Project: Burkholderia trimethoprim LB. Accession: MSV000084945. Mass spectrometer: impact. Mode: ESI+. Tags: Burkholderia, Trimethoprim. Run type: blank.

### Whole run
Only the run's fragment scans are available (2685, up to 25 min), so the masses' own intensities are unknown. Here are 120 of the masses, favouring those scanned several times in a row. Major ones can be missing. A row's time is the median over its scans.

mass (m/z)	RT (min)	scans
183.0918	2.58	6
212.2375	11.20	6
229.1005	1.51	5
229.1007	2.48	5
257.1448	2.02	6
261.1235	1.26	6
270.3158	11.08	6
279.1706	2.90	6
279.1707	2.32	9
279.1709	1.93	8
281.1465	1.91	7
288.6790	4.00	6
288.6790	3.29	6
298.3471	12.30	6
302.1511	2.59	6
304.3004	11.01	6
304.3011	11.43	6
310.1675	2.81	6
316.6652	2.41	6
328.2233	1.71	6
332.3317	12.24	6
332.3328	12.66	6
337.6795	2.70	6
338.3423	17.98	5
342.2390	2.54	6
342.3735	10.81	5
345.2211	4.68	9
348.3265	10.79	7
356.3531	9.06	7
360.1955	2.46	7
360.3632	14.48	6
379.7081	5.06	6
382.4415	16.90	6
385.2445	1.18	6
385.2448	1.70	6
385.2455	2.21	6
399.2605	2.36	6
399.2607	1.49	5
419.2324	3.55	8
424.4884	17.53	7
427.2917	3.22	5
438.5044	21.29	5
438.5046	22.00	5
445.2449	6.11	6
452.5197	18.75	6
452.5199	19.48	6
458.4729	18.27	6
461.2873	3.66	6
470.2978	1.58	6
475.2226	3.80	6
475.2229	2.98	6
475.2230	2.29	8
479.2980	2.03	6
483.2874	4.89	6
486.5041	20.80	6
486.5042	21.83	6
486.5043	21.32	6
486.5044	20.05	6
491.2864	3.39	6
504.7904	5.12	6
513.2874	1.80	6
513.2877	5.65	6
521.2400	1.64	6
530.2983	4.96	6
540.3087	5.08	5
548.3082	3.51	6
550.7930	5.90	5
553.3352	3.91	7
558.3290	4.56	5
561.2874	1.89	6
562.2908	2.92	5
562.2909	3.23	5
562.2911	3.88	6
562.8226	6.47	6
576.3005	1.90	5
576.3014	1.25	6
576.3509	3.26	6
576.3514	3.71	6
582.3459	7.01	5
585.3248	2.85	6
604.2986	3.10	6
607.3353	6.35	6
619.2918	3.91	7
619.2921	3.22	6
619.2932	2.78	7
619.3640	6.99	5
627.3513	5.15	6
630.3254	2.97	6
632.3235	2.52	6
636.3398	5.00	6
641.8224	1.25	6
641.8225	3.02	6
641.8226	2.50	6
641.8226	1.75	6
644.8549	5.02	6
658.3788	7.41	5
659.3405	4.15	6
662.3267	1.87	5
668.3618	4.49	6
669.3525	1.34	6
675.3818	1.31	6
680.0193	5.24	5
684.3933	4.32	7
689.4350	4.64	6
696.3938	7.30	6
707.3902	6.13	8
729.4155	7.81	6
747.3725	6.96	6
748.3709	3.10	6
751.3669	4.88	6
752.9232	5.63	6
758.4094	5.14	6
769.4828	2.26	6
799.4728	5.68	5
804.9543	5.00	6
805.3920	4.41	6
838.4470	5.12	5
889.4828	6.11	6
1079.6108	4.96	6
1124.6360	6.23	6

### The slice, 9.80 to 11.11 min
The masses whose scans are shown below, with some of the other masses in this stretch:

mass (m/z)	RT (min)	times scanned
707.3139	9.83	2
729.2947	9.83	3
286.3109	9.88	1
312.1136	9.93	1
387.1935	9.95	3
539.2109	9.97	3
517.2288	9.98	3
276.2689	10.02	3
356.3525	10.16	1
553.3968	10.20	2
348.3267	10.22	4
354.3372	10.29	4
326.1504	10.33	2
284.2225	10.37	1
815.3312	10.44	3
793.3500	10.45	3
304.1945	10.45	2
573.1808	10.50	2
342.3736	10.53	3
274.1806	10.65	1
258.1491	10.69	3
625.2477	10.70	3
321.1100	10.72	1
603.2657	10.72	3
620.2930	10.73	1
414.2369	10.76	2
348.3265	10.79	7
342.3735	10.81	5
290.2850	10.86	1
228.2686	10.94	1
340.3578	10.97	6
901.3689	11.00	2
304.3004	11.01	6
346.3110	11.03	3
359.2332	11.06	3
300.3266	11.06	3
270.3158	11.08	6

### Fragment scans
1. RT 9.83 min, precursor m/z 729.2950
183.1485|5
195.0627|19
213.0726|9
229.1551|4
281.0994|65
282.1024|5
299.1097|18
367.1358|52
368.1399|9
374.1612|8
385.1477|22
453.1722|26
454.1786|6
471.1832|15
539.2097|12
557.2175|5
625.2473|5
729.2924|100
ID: Likely formula C32H50O17 ([M+Na]+, ion C32H50NaO17+).
Candidates for C32H50O17 [M+Na]+, with the chance of each:
  CC(O)CC(=O)OC(C)CC(=O)OC(C)CC(=O)OC(C)CC(=O)OC(C)CC(=O)OC(C)CC(=O)OC(C)CC(=O)OC(C)CC(=O)O (in silico) (23%)
  other (77%)
Assigned peaks:
  729.2924 C32H50NaO17+ precursor
  471.1832 C20H32NaO11+
  453.1722 C20H30NaO10+
  367.1358 C16H24NaO8+
  299.1097 C12H20NaO7+
  281.0994 C12H18NaO6+
  213.0726 C8H14NaO5+
  195.0627 C8H12NaO4+

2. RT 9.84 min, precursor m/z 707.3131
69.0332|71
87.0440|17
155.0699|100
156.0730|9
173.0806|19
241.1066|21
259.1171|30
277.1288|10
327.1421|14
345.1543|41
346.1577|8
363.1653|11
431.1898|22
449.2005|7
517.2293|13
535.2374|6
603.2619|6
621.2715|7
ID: Elutes with scan 1, and together they fit one molecule, C32H50O17, as [M+Na]+ there and [M+H]+ here. So this ion is probably C32H51O17+.
Candidates for C32H50O17 [M+H]+, with the chance of each:
  CC(O)CC(=O)OC(C)CC(=O)OC(C)CC(=O)OC(C)CC(=O)OC(C)CC(=O)OC(C)CC(=O)OC(C)CC(=O)OC(C)CC(=O)O (in silico) (22%)
  other (78%)
Assigned peaks:
  603.2619 C28H43O14+
  535.2374 C24H39O13+
  517.2293 C24H37O12+
  449.2005 C20H33O11+
  431.1898 C20H31O10+
  363.1653 C16H27O9+
  345.1543 C16H25O8+
  277.1288 C12H21O7+
  259.1171 C12H19O6+
  241.1066 C12H17O5+
  173.0806 C8H13O4+
  155.0699 C8H11O3+
  87.0440 C4H7O2+
  69.0332 C4H5O+

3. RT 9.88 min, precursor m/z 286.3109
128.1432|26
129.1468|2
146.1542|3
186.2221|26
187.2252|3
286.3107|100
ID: The ion is C18H40NO+.
Candidates for C18H40NO [M]+, with the chance of each:
  decyl-(6-hydroxyhexyl)-dimethylazanium, CCCCCCCCCC[N+](C)(C)CCCCCCO (13%)
  other (87%)
Assigned peaks:
  286.3107 C18H40NO+ precursor
  186.2221 C12H28N+
  146.1542 C8H20NO+
  128.1432 C8H18N+

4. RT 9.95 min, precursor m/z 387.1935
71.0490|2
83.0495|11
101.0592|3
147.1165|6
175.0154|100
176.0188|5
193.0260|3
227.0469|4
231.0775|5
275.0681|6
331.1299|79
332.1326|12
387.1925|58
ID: Ion formula probably C19H32O6P+.
Candidates for C19H31O6P [M+H]+, with the chance of each:
  CC(C)(C)c1ccc(OP2(=O)OCC(CO)(CO)CO2)c(C(C)(C)C)c1 (in silico) (18%)
  other (82%)
Assigned peaks:
  387.1925 C19H32O6P+ precursor
  331.1299 C15H24O6P+
  275.0681 C11H16O6P+
  231.0775 C10H16O4P+
  227.0469 C10H12O4P+
  175.0154 C6H8O4P+
  147.1165 C11H15+
  83.0495 C5H7O+

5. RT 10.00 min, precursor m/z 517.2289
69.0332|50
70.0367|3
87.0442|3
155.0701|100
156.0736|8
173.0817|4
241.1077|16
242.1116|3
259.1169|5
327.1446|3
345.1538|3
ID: Likely formula C24H36O12 ([M+H]+, ion C24H37O12+).
Candidates, with the chance of each:
  CC1CC(=O)OC(C)CC(=O)OC(C)CC(=O)OC(C)CC(=O)OC(C)CC(=O)OC(C)CC(=O)O1 as [M+H]+ (49%)
  CC(O)CC(=O)OC(C)CC(=O)OC(C)CC(=O)OC(C)CC(=O)OC(C)CC(=O)OC(C)CC(=O)O as [M+H-H2O]+ (13%)
  CCC1OC(=O)C(CC)OC(=O)C(CC)OC(=O)C(CC)OC(=O)C(CC)OC(=O)C(CC)OC1=O as [M+H]+ (3%)
  other (35%)
Assigned peaks:
  259.1169 C12H19O6+
  241.1077 C12H17O5+
  155.0701 C8H11O3+
  69.0332 C4H5O+

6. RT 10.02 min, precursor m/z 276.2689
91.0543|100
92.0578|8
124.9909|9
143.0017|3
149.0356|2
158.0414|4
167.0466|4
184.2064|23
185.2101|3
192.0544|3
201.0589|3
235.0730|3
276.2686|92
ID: Ion formula probably C19H34N+. This spectrum alone may not be enough to confirm it.
Candidates for C19H34N [M]+, with the chance of each:
  Benzyl-dimethyl-decylammonium, CCCCCCCCCC[N+](C)(C)Cc1ccccc1 (34%)
  other (66%)
Assigned peaks:
  276.2686 C19H34N+ precursor
  184.2064 C12H26N+
  91.0543 C7H7+

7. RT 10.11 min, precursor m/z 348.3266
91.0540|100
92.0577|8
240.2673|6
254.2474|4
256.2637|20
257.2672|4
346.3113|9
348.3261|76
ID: The ion is C23H42NO+. Likely class: Benzene and substituted derivatives.
Assigned peaks:
  348.3261 C23H42NO+ precursor
  256.2637 C16H34NO+
  91.0540 C7H7+

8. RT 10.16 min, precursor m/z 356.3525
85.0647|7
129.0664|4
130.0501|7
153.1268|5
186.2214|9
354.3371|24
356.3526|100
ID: Likely formula C22H45NO2 ([M+H]+, ion C22H46NO2+).

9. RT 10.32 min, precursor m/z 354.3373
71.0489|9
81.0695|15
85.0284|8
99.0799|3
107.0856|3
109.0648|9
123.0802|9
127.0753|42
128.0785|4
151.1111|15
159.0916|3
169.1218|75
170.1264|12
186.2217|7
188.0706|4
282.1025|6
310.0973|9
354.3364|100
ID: Ion formula probably C22H44NO2+.
Assigned peaks:
  354.3364 C22H44NO2+ precursor
  186.2217 C12H28N+
  169.1218 C10H17O2+
  151.1111 C10H15O+
  127.0753 C7H11O2+
  123.0802 C8H11O+
  109.0648 C7H9O+
  99.0799 C6H11O+
  85.0284 C4H5O2+
  81.0695 C6H9+
  71.0489 C4H7O+

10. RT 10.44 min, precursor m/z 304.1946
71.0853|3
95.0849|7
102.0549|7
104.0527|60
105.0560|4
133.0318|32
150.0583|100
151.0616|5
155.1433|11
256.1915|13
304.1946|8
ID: [M+H]+ of C15H29NO3S; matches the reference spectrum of C(CC(NC(=O)CCCCCCCCC)C(=O)O)SC.
Assigned peaks:
  304.1946 C15H30NO3S+ precursor
  256.1915 C14H26NO3+
  155.1433 C10H19O+ (piece *C(=O)CCCCCCCCC)
  150.0583 C5H12NO2S+ (piece *NC(CCSC)C(=O)O)
  133.0318 C5H9O2S+ (piece *C(CCSC)C(=O)O)
  104.0527 C4H10NS+
  102.0549 C4H8NO2+
  95.0849 C7H11+
  71.0853 C5H11+ (piece *CCCCC)

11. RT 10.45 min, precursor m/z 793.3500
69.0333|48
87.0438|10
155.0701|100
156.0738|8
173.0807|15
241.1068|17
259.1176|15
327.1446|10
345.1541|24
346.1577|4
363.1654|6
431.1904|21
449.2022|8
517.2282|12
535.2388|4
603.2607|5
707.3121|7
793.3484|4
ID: [M+H]+ of C36H56O19, probably CC(O)CC(=O)OC(C)CC(=O)OC(C)CC(=O)OC(C)CC(=O)OC(C)CC(=O)OC(C)CC(=O)OC(C)CC(=O)OC(C)CC(=O)OC(C)CC(=O)O.
Candidates for C36H56O19 [M+H]+, with the chance of each:
  CC(O)CC(=O)OC(C)CC(=O)OC(C)CC(=O)OC(C)CC(=O)OC(C)CC(=O)OC(C)CC(=O)OC(C)CC(=O)OC(C)CC(=O)OC(C)CC(=O)O (71%)
  other (29%)
Assigned peaks:
  793.3484 C36H57O19+ precursor
  707.3121 C32H51O17+
  517.2282 C24H37O12+
  449.2022 C20H33O11+
  431.1904 C20H31O10+
  363.1654 C16H27O9+
  345.1541 C16H25O8+
  327.1446 C16H23O7+
  259.1176 C12H19O6+
  241.1068 C12H17O5+
  173.0807 C8H13O4+
  155.0701 C8H11O3+
  87.0438 C4H7O2+
  69.0333 C4H5O+

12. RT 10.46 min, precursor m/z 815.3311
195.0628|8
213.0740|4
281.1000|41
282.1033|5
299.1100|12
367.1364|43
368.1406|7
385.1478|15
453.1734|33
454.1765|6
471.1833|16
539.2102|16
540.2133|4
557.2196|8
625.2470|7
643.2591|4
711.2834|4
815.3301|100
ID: Comes out with scan 11, and the two masses fit one molecule, C36H56O19, as [M+H]+ there and [M+Na]+ here. [M+Na]+ of C36H56O19, probably CC(O)CC(=O)OC(C)CC(=O)OC(C)CC(=O)OC(C)CC(=O)OC(C)CC(=O)OC(C)CC(=O)OC(C)CC(=O)OC(C)CC(=O)OC(C)CC(=O)O.
Candidates for C36H56O19 [M+Na]+, with the chance of each:
  CC(O)CC(=O)OC(C)CC(=O)OC(C)CC(=O)OC(C)CC(=O)OC(C)CC(=O)OC(C)CC(=O)OC(C)CC(=O)OC(C)CC(=O)OC(C)CC(=O)O (79%)
  other (21%)
Assigned peaks:
  815.3301 C36H56NaO19+ precursor
  557.2196 C24H38NaO13+
  471.1833 C20H32NaO11+
  367.1364 C16H24NaO8+
  299.1100 C12H20NaO7+
  281.1000 C12H18NaO6+
  213.0740 C8H14NaO5+
  195.0628 C8H12NaO4+

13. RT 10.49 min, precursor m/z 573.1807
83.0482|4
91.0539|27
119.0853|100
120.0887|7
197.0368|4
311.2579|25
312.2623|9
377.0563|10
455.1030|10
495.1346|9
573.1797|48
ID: Small ions: 119.0853 C9H11+, 91.0539 C7H7+. Possible markers: 91.0539 (benzyl or tropylium).

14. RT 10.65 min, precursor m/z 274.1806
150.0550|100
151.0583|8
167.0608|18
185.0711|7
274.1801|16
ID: Likely formula C17H23NO2 ([M+H]+, ion C17H24NO2+).
Candidates for C17H23NO2 [M+H]+, with the chance of each:
  7-Hydroxylbenzastatin J, CC(C)=CCCC(C)=CCc1cc(C(=O)O)ccc1N (35%)
  other (65%)
Assigned peaks:
  274.1801 C17H24NO2+ precursor
  150.0550 C8H8NO2+

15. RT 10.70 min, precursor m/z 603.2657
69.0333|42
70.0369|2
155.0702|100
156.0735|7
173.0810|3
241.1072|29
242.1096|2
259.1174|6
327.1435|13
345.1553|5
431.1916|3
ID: Likely formula C28H42O14 ([M+H]+, ion C28H43O14+).
Candidates, with the chance of each:
  CC1CC(=O)OC(C)CC(=O)OC(C)CC(=O)OC(C)CC(=O)OC(C)CC(=O)OC(C)CC(=O)OC(C)CC(=O)O1 as [M+H]+ (49%)
  CC(O)CC(=O)OC(C)CC(=O)OC(C)CC(=O)OC(C)CC(=O)OC(C)CC(=O)OC(C)CC(=O)OC(C)CC(=O)O as [M+H-H2O]+ (12%)
  other (39%)
Assigned peaks:
  345.1553 C16H25O8+
  327.1435 C16H23O7+
  259.1174 C12H19O6+
  241.1072 C12H17O5+
  155.0702 C8H11O3+
  69.0333 C4H5O+

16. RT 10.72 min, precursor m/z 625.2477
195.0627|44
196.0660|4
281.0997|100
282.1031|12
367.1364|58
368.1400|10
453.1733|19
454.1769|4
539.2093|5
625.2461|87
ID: Appears at about the same time as scan 15, and together they fit one molecule, C28H42O14, as [M+H]+ there and [M+Na]+ here. [M+Na]+ of C28H42O14; best candidate, uncertain: CC1CC(=O)OC(C)CC(=O)OC(C)CC(=O)OC(C)CC(=O)OC(C)CC(=O)OC(C)CC(=O)OC(C)CC(=O)O1.
Candidates for C28H42O14 [M+Na]+, with the chance of each:
  CC1CC(=O)OC(C)CC(=O)OC(C)CC(=O)OC(C)CC(=O)OC(C)CC(=O)OC(C)CC(=O)OC(C)CC(=O)O1 (59%)
  CCC1OC(=O)C(CC)OC(=O)C(CC)OC(=O)C(CC)OC(=O)C(CC)OC(=O)C(CC)OC(=O)C(CC)OC1=O (6%)
  other (35%)
Assigned peaks:
  625.2461 C28H42NaO14+ precursor
  539.2093 C24H36NaO12+
  367.1364 C16H24NaO8+
  281.0997 C12H18NaO6+
  195.0627 C8H12NaO4+

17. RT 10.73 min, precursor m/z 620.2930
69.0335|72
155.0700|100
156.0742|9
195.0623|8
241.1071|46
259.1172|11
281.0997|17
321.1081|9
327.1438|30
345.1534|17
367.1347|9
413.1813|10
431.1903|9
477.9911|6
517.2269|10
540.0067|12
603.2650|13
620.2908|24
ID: Comes out with scan 16, and together they fit one molecule, C28H42O14, as [M+Na]+ there and [M+NH4]+ here. [M+NH4]+ of C28H42O14; best candidate, uncertain: CC1CC(=O)OC(C)CC(=O)OC(C)CC(=O)OC(C)CC(=O)OC(C)CC(=O)OC(C)CC(=O)OC(C)CC(=O)O1.
Candidates for C28H42O14 [M+NH4]+, with the chance of each:
  CC1CC(=O)OC(C)CC(=O)OC(C)CC(=O)OC(C)CC(=O)OC(C)CC(=O)OC(C)CC(=O)OC(C)CC(=O)O1 (64%)
  other (36%)
Assigned peaks:
  620.2908 C28H46NO14+ precursor
  603.2650 C28H43O14+
  517.2269 C24H37O12+
  431.1903 C20H31O10+
  413.1813 C20H29O9+
  345.1534 C16H25O8+
  327.1438 C16H23O7+
  259.1172 C12H19O6+
  241.1071 C12H17O5+
  155.0700 C8H11O3+
  69.0335 C4H5O+

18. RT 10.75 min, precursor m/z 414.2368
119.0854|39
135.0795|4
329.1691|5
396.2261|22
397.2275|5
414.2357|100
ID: Likely formula C21H33N3O4 ([M+Na]+, ion C21H33N3NaO4+). Likely class: Benzene and substituted derivatives. This ion alone may not settle the call.
Assigned peaks:
  414.2357 C21H33N3NaO4+ precursor
  396.2261 C21H31N3NaO3+
  135.0795 C9H11O+
  119.0854 C9H11+

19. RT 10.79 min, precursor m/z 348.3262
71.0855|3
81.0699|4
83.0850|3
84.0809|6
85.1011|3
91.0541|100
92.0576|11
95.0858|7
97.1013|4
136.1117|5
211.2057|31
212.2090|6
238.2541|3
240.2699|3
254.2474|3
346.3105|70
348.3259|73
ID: The ion is C23H42NO+.
Assigned peaks:
  348.3259 C23H42NO+ precursor
  211.2057 C14H27O+
  136.1117 C9H14N+
  97.1013 C7H13+
  95.0858 C7H11+
  91.0541 C7H7+
  84.0809 C5H10N+

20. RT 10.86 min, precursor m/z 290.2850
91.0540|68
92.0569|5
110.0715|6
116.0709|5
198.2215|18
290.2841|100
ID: Likely formula C20H36N ([M]+, ion C20H36N+).
Candidates, with the chance of each:
  benzyl-dimethyl-undecylazanium, CCCCCCCCCCC[N+](C)(C)Cc1ccccc1 as [M]+ (47%)
  N-benzyl-N-methyldodecan-1-amine, CCCCCCCCCCCCN(C)Cc1ccccc1 as [M+H]+ (5%)
  other (48%)
Assigned peaks:
  290.2841 C20H36N+ precursor
  198.2215 C13H28N+
  91.0540 C7H7+

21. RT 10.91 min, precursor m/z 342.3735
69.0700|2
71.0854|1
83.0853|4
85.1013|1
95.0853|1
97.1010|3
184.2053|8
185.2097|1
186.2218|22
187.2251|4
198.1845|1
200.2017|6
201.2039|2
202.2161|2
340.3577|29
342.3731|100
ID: Likely formula C22H48NO ([M]+, ion C22H48NO+).
Candidates for C22H48NO [M]+, with the chance of each:
  CCCCCCCCCC[N+](C)(C)CCCCCCCCCCO (in silico) (22%)
  other (78%)
Assigned peaks:
  342.3731 C22H48NO+ precursor
  202.2161 C12H28NO+
  200.2017 C12H26NO+
  186.2218 C12H28N+
  184.2053 C12H26N+
  97.1010 C7H13+
  83.0853 C6H11+
  69.0700 C5H9+

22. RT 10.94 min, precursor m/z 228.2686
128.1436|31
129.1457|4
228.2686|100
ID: The ion is C15H34N+.
Assigned peaks:
  228.2686 C15H34N+ precursor
  128.1436 C8H18N+

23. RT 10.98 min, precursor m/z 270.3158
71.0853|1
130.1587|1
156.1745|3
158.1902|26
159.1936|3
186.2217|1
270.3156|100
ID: The ion is C18H40N+.
Assigned peaks:
  270.3156 C18H40N+ precursor
  158.1902 C10H24N+
  156.1745 C10H22N+

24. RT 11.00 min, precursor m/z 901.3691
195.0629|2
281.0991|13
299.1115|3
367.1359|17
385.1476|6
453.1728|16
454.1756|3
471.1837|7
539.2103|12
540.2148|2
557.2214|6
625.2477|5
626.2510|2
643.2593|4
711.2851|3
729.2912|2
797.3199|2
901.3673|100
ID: [M+Na]+ of C40H62O21, probably CC(O)CC(=O)OC(C)CC(=O)OC(C)CC(=O)OC(C)CC(=O)OC(C)CC(=O)OC(C)CC(=O)OC(C)CC(=O)OC(C)CC(=O)OC(C)CC(=O)OC(C)CC(=O)O. Likely class: Carboxylic acids and derivatives.
Candidates for C40H62O21 [M+Na]+, with the chance of each:
  CC(O)CC(=O)OC(C)CC(=O)OC(C)CC(=O)OC(C)CC(=O)OC(C)CC(=O)OC(C)CC(=O)OC(C)CC(=O)OC(C)CC(=O)OC(C)CC(=O)OC(C)CC(=O)O (76%)
  other (24%)
Assigned peaks:
  901.3673 C40H62NaO21+ precursor
  729.2912 C32H50NaO17+
  471.1837 C20H32NaO11+
  453.1728 C20H30NaO10+
  367.1359 C16H24NaO8+
  299.1115 C14H19O7+
  281.0991 C12H18NaO6+
  195.0629 C8H12NaO4+

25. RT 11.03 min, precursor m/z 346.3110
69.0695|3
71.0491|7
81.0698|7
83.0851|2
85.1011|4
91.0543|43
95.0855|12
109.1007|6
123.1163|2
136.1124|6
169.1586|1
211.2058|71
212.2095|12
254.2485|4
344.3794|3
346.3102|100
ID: Likely formula C23H40NO ([M]+, ion C23H40NO+). Likely class: Benzene and substituted derivatives.
Candidates for C23H40NO [M]+, with the chance of each:
  CCCCCCCCCCC(=O)CCC[N+](C)(C)Cc1ccccc1 (in silico) (17%)
  other (83%)
Assigned peaks:
  346.3102 C23H40NO+ precursor
  254.2485 C16H32NO+
  211.2058 C14H27O+
  136.1124 C9H14N+
  109.1007 C8H13+
  95.0855 C7H11+
  91.0543 C7H7+
  85.1011 C6H13+
  81.0698 C6H9+
  71.0491 C4H7O+
  69.0695 C5H9+

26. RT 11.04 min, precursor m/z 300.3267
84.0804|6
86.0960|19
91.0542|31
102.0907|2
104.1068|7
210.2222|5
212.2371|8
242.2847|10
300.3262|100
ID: The ion is C19H42NO+. Likely class: Organonitrogen compounds.
Assigned peaks:
  300.3262 C19H42NO+ precursor
  242.2847 C16H36N+
  212.2371 C14H30N+
  104.1068 C5H14NO+
  102.0907 C5H12NO+
  86.0960 C5H12N+
  84.0804 C5H10N+

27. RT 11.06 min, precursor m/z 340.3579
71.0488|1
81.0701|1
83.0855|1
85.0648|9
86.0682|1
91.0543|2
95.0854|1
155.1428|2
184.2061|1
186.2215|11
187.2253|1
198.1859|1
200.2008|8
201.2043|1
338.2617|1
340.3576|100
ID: Likely formula C22H46NO ([M]+, ion C22H46NO+).
Candidates for C22H46NO [M]+, with the chance of each:
  CCCCCCCCCC[N+](C)(C)CCCCCCCCC(C)=O (in silico) (19%)
  other (81%)
Assigned peaks:
  340.3576 C22H46NO+ precursor
  200.2008 C12H26NO+
  198.1859 C12H24NO+
  186.2215 C12H28N+
  184.2061 C12H26N+
  155.1428 C10H19O+
  95.0854 C7H11+
  85.0648 C5H9O+
  83.0855 C6H11+
  81.0701 C6H9+
  71.0488 C4H7O+

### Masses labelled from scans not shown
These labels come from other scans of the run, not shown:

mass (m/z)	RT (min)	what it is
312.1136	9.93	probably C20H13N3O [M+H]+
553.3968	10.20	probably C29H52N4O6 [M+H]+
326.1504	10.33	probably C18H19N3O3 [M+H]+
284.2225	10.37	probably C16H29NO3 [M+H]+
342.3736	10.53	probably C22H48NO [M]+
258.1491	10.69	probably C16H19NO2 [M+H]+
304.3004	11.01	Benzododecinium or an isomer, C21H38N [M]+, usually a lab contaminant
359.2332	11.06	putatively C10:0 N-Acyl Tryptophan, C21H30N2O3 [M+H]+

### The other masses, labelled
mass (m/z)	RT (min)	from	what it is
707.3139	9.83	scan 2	probably C32H50O17 [M+H]+
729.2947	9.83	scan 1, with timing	probably [M+Na]+ of the molecule that gives 707.3139 (C32H50O17)
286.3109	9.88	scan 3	C18H40NO+
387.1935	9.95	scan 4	tentatively C19H32O6P+
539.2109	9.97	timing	probably [M+Na]+ of the molecule that gives 517.2288 (C24H36O12)
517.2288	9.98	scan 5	probably C24H36O12 [M+H]+
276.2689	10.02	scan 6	tentatively C19H34N+
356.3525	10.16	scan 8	probably C22H45NO2 [M+H]+
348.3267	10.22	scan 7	C23H42NO+
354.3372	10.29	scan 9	tentatively C22H44NO2+
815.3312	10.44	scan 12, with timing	probably [M+Na]+ of the molecule that gives 793.3500 (C36H56O19), usually a lab contaminant
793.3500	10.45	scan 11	likely CC(O)CC(=O)OC(C)CC(=O)OC(C)CC(=O)OC(C)CC(=O)OC(C)CC(=O)OC(C)CC(=O)OC(C)CC(=O)OC(C)CC(=O)OC(C)CC(=O)O, C36H56O19 [M+H]+, usually a lab contaminant
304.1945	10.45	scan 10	putatively CCCCCCCCCC(=O)NC(CCSC)C(=O)O, C15H29NO3S [M+H]+
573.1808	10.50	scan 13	no label
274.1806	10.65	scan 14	probably C17H23NO2 [M+H]+
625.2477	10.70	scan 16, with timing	probably [M+Na]+ of the molecule that gives 620.2930 (C28H42O14), usually a lab contaminant
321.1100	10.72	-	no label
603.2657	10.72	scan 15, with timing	probably [M+H]+ of the molecule that gives 620.2930 (C28H42O14), usually a lab contaminant
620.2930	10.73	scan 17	tentatively CC1CC(=O)OC(C)CC(=O)OC(C)CC(=O)OC(C)CC(=O)OC(C)CC(=O)OC(C)CC(=O)OC(C)CC(=O)O1, C28H42O14 [M+NH4]+, usually a lab contaminant
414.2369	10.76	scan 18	probably C21H33N3O4 [M+Na]+
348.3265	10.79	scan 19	C23H42NO+
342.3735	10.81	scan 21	probably C22H48NO [M]+
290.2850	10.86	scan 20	probably C20H36N [M]+
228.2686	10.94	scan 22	C15H34N+
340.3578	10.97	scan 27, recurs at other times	probably C22H46NO [M]+ (perhaps background, or a peak's tail)
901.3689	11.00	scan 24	likely CC(O)CC(=O)OC(C)CC(=O)OC(C)CC(=O)OC(C)CC(=O)OC(C)CC(=O)OC(C)CC(=O)OC(C)CC(=O)OC(C)CC(=O)OC(C)CC(=O)OC(C)CC(=O)O, C40H62O21 [M+Na]+
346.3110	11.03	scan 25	probably C23H40NO [M]+
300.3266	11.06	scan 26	C19H42NO+
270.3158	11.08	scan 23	C18H40N+

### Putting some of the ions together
- At 9.83 min, 2 masses probably come from one molecule, C32H50O17: 707.3139 [M+H]+ and 729.2947 [M+Na]+.
- At 9.98 min, 2 masses probably come from one molecule, C24H36O12: 517.2288 [M+H]+ and 539.2109 [M+Na]+.
- At 10.45 min, 2 masses probably come from one molecule, likely CC(O)CC(=O)OC(C)CC(=O)OC(C)CC(=O)OC(C)CC(=O)OC(C)CC(=O)OC(C)CC(=O)OC(C)CC(=O)OC(C)CC(=O)OC(C)CC(=O)O (C36H56O19), usually a lab contaminant: 793.3500 [M+H]+ and 815.3312 [M+Na]+.
- At 10.73 min, 3 masses probably come from one molecule, tentatively CC1CC(=O)OC(C)CC(=O)OC(C)CC(=O)OC(C)CC(=O)OC(C)CC(=O)OC(C)CC(=O)OC(C)CC(=O)O1 (C28H42O14), usually a lab contaminant: 620.2930 [M+NH4]+, 603.2657 [M+H]+ and 625.2477 [M+Na]+.